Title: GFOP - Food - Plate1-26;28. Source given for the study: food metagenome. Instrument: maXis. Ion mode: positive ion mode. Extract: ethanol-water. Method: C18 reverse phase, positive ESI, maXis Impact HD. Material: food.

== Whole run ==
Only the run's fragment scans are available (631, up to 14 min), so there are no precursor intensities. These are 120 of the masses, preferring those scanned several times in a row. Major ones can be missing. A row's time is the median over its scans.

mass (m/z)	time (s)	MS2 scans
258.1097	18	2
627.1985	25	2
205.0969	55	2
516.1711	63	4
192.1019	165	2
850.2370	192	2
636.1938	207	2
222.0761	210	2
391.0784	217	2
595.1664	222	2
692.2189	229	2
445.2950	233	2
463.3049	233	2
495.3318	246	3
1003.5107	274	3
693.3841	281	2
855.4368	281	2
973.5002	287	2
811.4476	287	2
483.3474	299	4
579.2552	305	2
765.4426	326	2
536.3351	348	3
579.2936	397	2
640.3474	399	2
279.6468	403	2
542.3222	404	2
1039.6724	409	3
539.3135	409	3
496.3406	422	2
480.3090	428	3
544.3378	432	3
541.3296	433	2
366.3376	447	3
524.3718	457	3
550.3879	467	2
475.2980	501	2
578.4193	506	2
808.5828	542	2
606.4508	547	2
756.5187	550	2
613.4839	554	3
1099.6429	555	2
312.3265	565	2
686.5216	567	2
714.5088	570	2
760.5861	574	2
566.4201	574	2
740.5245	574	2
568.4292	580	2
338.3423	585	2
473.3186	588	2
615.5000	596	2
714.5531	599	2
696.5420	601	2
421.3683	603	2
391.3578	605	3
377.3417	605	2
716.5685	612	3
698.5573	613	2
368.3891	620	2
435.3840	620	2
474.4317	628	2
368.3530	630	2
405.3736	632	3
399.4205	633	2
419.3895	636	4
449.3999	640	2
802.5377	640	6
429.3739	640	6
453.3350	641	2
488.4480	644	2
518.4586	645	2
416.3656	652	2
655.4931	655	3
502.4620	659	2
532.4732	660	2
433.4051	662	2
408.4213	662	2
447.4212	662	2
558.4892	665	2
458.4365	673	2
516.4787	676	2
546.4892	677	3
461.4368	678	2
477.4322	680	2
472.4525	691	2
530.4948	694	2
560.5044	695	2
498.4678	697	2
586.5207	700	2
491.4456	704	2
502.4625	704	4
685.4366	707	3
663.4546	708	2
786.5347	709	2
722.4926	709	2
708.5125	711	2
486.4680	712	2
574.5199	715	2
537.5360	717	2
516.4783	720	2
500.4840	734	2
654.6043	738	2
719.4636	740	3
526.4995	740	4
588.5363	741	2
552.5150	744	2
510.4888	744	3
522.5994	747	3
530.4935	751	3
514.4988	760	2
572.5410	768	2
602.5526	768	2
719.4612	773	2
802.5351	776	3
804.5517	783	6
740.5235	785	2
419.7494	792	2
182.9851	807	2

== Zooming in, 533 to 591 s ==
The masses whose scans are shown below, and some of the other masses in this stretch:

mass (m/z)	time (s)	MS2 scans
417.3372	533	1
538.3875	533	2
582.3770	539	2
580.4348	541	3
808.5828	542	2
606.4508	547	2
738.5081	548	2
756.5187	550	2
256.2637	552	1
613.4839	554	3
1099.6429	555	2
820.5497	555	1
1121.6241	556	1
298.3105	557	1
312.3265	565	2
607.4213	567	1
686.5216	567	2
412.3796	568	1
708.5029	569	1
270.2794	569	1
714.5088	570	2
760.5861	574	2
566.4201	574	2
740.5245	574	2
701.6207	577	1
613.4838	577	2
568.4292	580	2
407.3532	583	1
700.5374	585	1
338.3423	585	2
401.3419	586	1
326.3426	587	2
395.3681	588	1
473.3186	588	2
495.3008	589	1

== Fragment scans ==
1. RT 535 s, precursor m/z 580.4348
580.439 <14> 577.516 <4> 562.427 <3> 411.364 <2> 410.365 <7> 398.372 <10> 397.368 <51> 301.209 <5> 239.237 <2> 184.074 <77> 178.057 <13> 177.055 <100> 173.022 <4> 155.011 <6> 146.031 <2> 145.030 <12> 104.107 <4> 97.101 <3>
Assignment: lysophosphatidylcholine; LPC 22:0; C30H62NO7P; [M+H]+.

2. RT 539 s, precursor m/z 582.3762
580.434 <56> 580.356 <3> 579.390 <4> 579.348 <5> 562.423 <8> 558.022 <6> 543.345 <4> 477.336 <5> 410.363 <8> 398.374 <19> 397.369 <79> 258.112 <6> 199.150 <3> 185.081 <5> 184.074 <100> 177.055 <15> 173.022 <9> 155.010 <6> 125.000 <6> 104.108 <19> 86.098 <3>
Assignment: Assigned ions: 397.369 C25H49O3+, 184.074 C5H15NO4P+. Tentatively the lipid LPS 22:0 (C28H56NO9P, [M+H]+).

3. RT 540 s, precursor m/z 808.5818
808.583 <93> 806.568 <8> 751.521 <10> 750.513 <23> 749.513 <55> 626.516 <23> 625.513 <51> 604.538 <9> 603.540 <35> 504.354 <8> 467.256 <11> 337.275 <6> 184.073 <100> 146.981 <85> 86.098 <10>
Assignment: Tentatively the lipid PC 38:6 (C46H80NO8P, [M+H]+). The selected precursor is its M+2 isotope peak.

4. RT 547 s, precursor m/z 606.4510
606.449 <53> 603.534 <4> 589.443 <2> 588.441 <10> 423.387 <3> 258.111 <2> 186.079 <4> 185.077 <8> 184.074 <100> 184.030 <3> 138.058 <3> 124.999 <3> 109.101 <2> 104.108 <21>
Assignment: Assigned product ions: 588.441 C32H63NO6P+, 184.074 C5H15NO4P+, 104.108 C5H14NO+. Lipid: LPC 24:1 (C32H64NO7P, [M+H]+).

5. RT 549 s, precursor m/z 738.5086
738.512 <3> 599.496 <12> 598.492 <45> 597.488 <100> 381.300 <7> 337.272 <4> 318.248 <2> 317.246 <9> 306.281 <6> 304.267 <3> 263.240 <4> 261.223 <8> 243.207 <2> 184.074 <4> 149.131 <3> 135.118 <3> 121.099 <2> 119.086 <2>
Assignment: Fragment formulas: 381.300 C23H41O4+, 317.246 C21H33O2+, 306.281 C20H36NO+. phosphatidylethanolamine; PE 36:5; C41H72NO8P; [M+H]+.

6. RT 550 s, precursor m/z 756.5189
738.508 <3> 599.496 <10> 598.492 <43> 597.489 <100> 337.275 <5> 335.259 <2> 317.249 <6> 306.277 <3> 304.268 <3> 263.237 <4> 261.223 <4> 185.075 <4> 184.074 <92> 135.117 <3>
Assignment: Tentatively the lipid PE 36:4;O (C41H74NO9P, [M+H]+).

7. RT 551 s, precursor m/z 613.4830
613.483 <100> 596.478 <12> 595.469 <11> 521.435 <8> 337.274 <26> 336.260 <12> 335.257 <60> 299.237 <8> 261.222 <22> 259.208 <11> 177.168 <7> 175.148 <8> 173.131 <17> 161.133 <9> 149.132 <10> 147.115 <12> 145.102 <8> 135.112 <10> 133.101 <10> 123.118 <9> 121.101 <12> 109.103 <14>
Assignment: C39H65O5+; most likely C39H64O5 as [M+H]+. No structure assigned. Likely class: Glycerolipids.

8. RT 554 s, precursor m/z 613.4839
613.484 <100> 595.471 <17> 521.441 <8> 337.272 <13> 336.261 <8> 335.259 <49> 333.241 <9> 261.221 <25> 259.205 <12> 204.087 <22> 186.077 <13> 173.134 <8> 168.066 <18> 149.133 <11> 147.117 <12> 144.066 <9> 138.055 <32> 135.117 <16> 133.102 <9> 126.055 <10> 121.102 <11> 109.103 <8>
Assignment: Neutral losses: H2O to 595.471. C39H65O5+; most likely C39H64O5 as [M+H]+. No structure assigned.

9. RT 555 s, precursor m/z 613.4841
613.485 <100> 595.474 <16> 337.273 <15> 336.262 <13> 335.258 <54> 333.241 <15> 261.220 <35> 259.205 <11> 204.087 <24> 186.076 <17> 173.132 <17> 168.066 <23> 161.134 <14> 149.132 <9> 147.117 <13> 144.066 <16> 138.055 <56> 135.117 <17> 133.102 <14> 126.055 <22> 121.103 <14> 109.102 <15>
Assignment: Neutral losses: H2O to 595.474. Fragments: 595.474 C39H63O4+, 335.258 C21H35O3+, 261.220 C18H29O+, 173.132 C13H17+, 135.117 C10H15+, 109.102 C8H13+. Best ion formula, uncertain: C39H65O5+.

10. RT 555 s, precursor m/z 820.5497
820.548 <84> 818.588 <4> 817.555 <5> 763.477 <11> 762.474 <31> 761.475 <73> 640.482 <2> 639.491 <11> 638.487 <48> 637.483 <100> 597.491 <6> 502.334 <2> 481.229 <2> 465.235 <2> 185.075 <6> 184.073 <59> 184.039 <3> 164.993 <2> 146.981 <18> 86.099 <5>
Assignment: Fragment formulas: 761.475 C41H71NaO9P+, 146.981 C2H5NaO4P+. C44H80NNaO9P+; most likely C44H80NO9P as [M+Na]+. No structure assigned. Likely class: Glycerophospholipids.

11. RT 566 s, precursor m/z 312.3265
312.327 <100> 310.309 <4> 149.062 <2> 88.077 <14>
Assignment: Ion formula C20H42NO+; adduct and structure open. A better scan would help confirm this.

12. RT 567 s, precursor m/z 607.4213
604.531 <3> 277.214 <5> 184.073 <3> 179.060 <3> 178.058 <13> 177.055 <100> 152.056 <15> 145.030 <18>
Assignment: C35H59O8+; most likely C35H58O8 as [M+H]+. No structure assigned. Likely class: Cinnamic acids and derivatives. A better scan would help confirm this.
Structure candidates for C35H58O8 [M+H]+, most likely first: COc1cc(C=CC(=O)OCCCCCCCCCCCCCCCCCCCCCC(=O)OCC(O)CO)ccc1O (in silico) 0.17 | something else 0.83

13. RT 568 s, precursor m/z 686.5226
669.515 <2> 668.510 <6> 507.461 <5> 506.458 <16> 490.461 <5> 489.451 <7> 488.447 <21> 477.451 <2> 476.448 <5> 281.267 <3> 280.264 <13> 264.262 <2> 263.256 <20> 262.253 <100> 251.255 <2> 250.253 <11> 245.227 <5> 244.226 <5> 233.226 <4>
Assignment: Neutral losses: C6H12O6 to 506.458. Tentatively the lipid HexCer 32:2;O3 (C38H71NO9, [M+H]+).

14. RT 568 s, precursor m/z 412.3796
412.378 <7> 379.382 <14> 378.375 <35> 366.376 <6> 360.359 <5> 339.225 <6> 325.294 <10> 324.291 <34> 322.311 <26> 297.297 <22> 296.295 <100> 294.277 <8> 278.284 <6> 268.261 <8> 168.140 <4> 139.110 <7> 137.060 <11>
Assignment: Fragments: 324.291 C20H38NO2+, 322.311 C21H40NO+, 296.295 C19H38NO+, 278.284 C19H36N+, 137.060 C8H9O2+. C25H50NO3+; most likely C25H49NO3 as [M+H]+. No structure assigned.

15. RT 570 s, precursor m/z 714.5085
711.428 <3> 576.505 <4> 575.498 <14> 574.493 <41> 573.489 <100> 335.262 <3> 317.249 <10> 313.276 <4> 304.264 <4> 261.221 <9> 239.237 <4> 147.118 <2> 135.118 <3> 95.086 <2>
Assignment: Level 3: PE 34:3 | C39H72NO8P | [M+H]+.

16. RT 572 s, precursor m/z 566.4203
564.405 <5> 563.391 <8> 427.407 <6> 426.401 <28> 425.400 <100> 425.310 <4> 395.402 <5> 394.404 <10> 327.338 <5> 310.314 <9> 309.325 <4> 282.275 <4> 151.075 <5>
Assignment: Best ion formula, uncertain: C34H57NNaO4+. Another ion of the same compound would help confirm this.

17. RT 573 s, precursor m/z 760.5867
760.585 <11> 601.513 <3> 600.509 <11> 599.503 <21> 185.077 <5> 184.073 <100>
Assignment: Fragment formulas: 599.503 C39H67O4+, 184.073 C5H15NO4P+. Level 3: PC 34:1 | C42H82NO8P | [M+H]+.

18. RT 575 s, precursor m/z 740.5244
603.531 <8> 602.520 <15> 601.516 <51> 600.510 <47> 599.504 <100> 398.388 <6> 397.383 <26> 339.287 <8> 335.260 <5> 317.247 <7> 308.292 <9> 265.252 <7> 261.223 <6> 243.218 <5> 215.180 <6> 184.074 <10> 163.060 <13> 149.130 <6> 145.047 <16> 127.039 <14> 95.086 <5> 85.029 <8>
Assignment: Assigned ions: 599.504 C39H67O4+, 397.383 C29H49+. Ion formula C41H75NO8P+; adduct and structure open. Likely class: Glycerophospholipids.

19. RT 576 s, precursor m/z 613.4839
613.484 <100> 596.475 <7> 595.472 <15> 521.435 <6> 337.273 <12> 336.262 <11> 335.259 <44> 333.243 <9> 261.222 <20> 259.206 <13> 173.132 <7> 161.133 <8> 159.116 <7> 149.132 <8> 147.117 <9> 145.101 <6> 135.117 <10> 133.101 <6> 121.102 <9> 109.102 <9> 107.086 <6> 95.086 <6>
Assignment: C39H65O5+; most likely C39H64O5 as [M+H]+. No structure assigned. Likely class: Glycerolipids.

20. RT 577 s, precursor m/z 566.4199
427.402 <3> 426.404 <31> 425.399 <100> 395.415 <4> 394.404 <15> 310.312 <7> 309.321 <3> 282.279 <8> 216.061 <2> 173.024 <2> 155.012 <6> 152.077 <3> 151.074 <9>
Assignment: Level 3: LPE 24:0 | C29H60NO7P | [M+H]+.

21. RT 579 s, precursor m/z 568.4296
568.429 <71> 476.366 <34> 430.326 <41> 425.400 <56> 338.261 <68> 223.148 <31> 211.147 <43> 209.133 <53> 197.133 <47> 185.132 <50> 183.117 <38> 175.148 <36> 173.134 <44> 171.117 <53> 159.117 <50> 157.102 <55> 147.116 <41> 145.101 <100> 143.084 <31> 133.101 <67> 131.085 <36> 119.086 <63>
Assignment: Fragments with one fitting formula: 171.117 C13H15+, 157.102 C12H13+, 145.101 C11H13+, 133.101 C10H13+, 119.086 C9H11+. No confident formula. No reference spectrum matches.

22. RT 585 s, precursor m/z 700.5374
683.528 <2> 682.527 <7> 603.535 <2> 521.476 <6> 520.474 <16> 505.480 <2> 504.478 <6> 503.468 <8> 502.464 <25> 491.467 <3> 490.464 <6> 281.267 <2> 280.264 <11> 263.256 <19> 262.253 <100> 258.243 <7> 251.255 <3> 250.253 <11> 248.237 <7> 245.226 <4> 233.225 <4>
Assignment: [M+H]+ of HexCer 33:2;O3, C39H73NO9.

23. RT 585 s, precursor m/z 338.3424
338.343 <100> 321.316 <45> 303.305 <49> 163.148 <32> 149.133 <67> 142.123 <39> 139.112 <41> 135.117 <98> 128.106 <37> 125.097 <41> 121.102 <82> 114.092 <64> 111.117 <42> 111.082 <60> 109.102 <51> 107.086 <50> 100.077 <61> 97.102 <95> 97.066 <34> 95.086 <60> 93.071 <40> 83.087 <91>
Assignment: Neutral losses: NH3 to 321.316, H2O + NH3 to 303.305. C22H44NO+; most likely C22H43NO as [M+H]+. No structure assigned. Likely class: Fatty Acyls.

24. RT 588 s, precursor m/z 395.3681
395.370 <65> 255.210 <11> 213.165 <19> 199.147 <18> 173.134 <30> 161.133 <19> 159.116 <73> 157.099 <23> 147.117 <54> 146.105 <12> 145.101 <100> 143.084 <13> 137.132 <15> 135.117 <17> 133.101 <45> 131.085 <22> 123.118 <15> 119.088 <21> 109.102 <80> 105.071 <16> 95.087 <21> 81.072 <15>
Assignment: Peaks explained: 159.116 C12H15+, 145.101 C11H13+, 109.102 C8H13+. Best ion formula, uncertain: C29H47+. Likely class: Steroids and steroid derivatives.
Structure candidates, most likely first: Ikshusterol, CCC(CCC(C)C1CCC2C3C(O)C=C4CC(O)CCC4(C)C3CCC12C)C(C)C as [M+H-2H2O]+ 0.19 | Stigmast-4-ene-3,6-diol, CCC(CCC(C)C1CCC2C3CC(O)C4=CC(O)CCC4(C)C3CCC12C)C(C)C as [M+H-2H2O]+ 0.04 | CCC(CCC(C)C1CCC2C3C=CC4=CC=CCC4(C)C3CCC12C)C(C)C as [M+H]+ 0.04 | something else 0.73

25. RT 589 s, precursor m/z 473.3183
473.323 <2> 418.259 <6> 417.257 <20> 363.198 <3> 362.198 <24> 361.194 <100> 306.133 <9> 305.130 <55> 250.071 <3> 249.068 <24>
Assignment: Assigned ions: 361.194 C21H30O3P+, 305.130 C17H22O3P+. C29H46O3P+; most likely C29H45O3P as [M+H]+. No structure assigned. Likely class: Benzene and substituted derivatives.
Structure candidates for C29H45O3P [M+H]+, most likely first: CC(C)(C)c1ccc(OP(C)(=O)Oc2ccc(C(C)(C)C)cc2C(C)(C)C)c(C(C)(C)C)c1 0.25 | bis(2,4-ditert-butylphenyl) methyl phosphite, COP(Oc1ccc(C(C)(C)C)cc1C(C)(C)C)Oc1ccc(C(C)(C)C)cc1C(C)(C)C 0.14 | Cc1cc(C(C)(C)C)c(OP(O)Oc2ccc(C(C)(C)C)cc2C(C)(C)C)c(C(C)(C)C)c1 0.11 | something else 0.50

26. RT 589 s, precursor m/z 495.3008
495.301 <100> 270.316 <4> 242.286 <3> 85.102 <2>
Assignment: Elutes with scan 25, and together they fit one molecule, C29H45O3P, as [M+H]+ there and [M+Na]+ here. The ion is then C29H45NaO3P+.

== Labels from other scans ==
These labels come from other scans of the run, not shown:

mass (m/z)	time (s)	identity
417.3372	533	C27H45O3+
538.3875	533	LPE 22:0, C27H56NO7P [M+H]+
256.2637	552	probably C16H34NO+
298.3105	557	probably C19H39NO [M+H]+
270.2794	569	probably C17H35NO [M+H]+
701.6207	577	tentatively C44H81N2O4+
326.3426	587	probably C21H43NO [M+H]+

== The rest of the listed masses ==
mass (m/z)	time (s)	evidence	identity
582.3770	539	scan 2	tentatively LPS 22:0, C28H56NO9P [M+H]+
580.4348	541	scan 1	LPC 22:0, C30H62NO7P [M+H]+
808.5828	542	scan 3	perhaps an isotope peak of C46H81NO8P+
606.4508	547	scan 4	LPC 24:1, C32H64NO7P [M+H]+
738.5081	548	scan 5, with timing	PE 36:5, C41H72NO8P [M+H]+, though it may just be [M+H-H2O]+ of the molecule that gives 756.5187 (tentatively PE 36:4;O)
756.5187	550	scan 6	tentatively PE 36:4;O, C41H74NO9P [M+H]+
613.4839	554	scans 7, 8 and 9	probably C39H64O5 [M+H]+
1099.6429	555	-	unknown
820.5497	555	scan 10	probably C44H80NO9P [M+Na]+
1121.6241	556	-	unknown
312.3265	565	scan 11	probably C20H42NO+
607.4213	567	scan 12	probably C35H58O8 [M+H]+
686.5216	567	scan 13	tentatively HexCer 32:2;O3, C38H71NO9 [M+H]+
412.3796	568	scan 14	probably C25H49NO3 [M+H]+
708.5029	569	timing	probably [M+Na]+ of the molecule that gives 686.5216 (tentatively HexCer 32:2;O3)
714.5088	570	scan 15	PE 34:3, C39H72NO8P [M+H]+
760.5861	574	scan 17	PC 34:1, C42H82NO8P [M+H]+
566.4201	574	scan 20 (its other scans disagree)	LPE 24:0, C29H60NO7P [M+H]+
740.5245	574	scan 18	C41H75NO8P+
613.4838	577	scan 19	probably C39H64O5 [M+H]+
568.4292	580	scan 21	unknown
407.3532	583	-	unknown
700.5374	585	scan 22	HexCer 33:2;O3, C39H73NO9 [M+H]+
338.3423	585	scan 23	probably C22H43NO [M+H]+
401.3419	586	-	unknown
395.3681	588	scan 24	tentatively C29H47+
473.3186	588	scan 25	probably C29H45O3P [M+H]+
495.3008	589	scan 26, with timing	probably [M+Na]+ of the molecule that gives 473.3186 (C29H45O3P)

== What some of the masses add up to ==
- At 567 s, 2 masses probably come from one molecule, tentatively HexCer 32:2;O3 (C38H71NO9): 686.5216 [M+H]+ and 708.5029 [M+Na]+.
- At 588 s, 2 masses probably come from one molecule, C29H45O3P: 473.3186 [M+H]+ and 495.3008 [M+Na]+.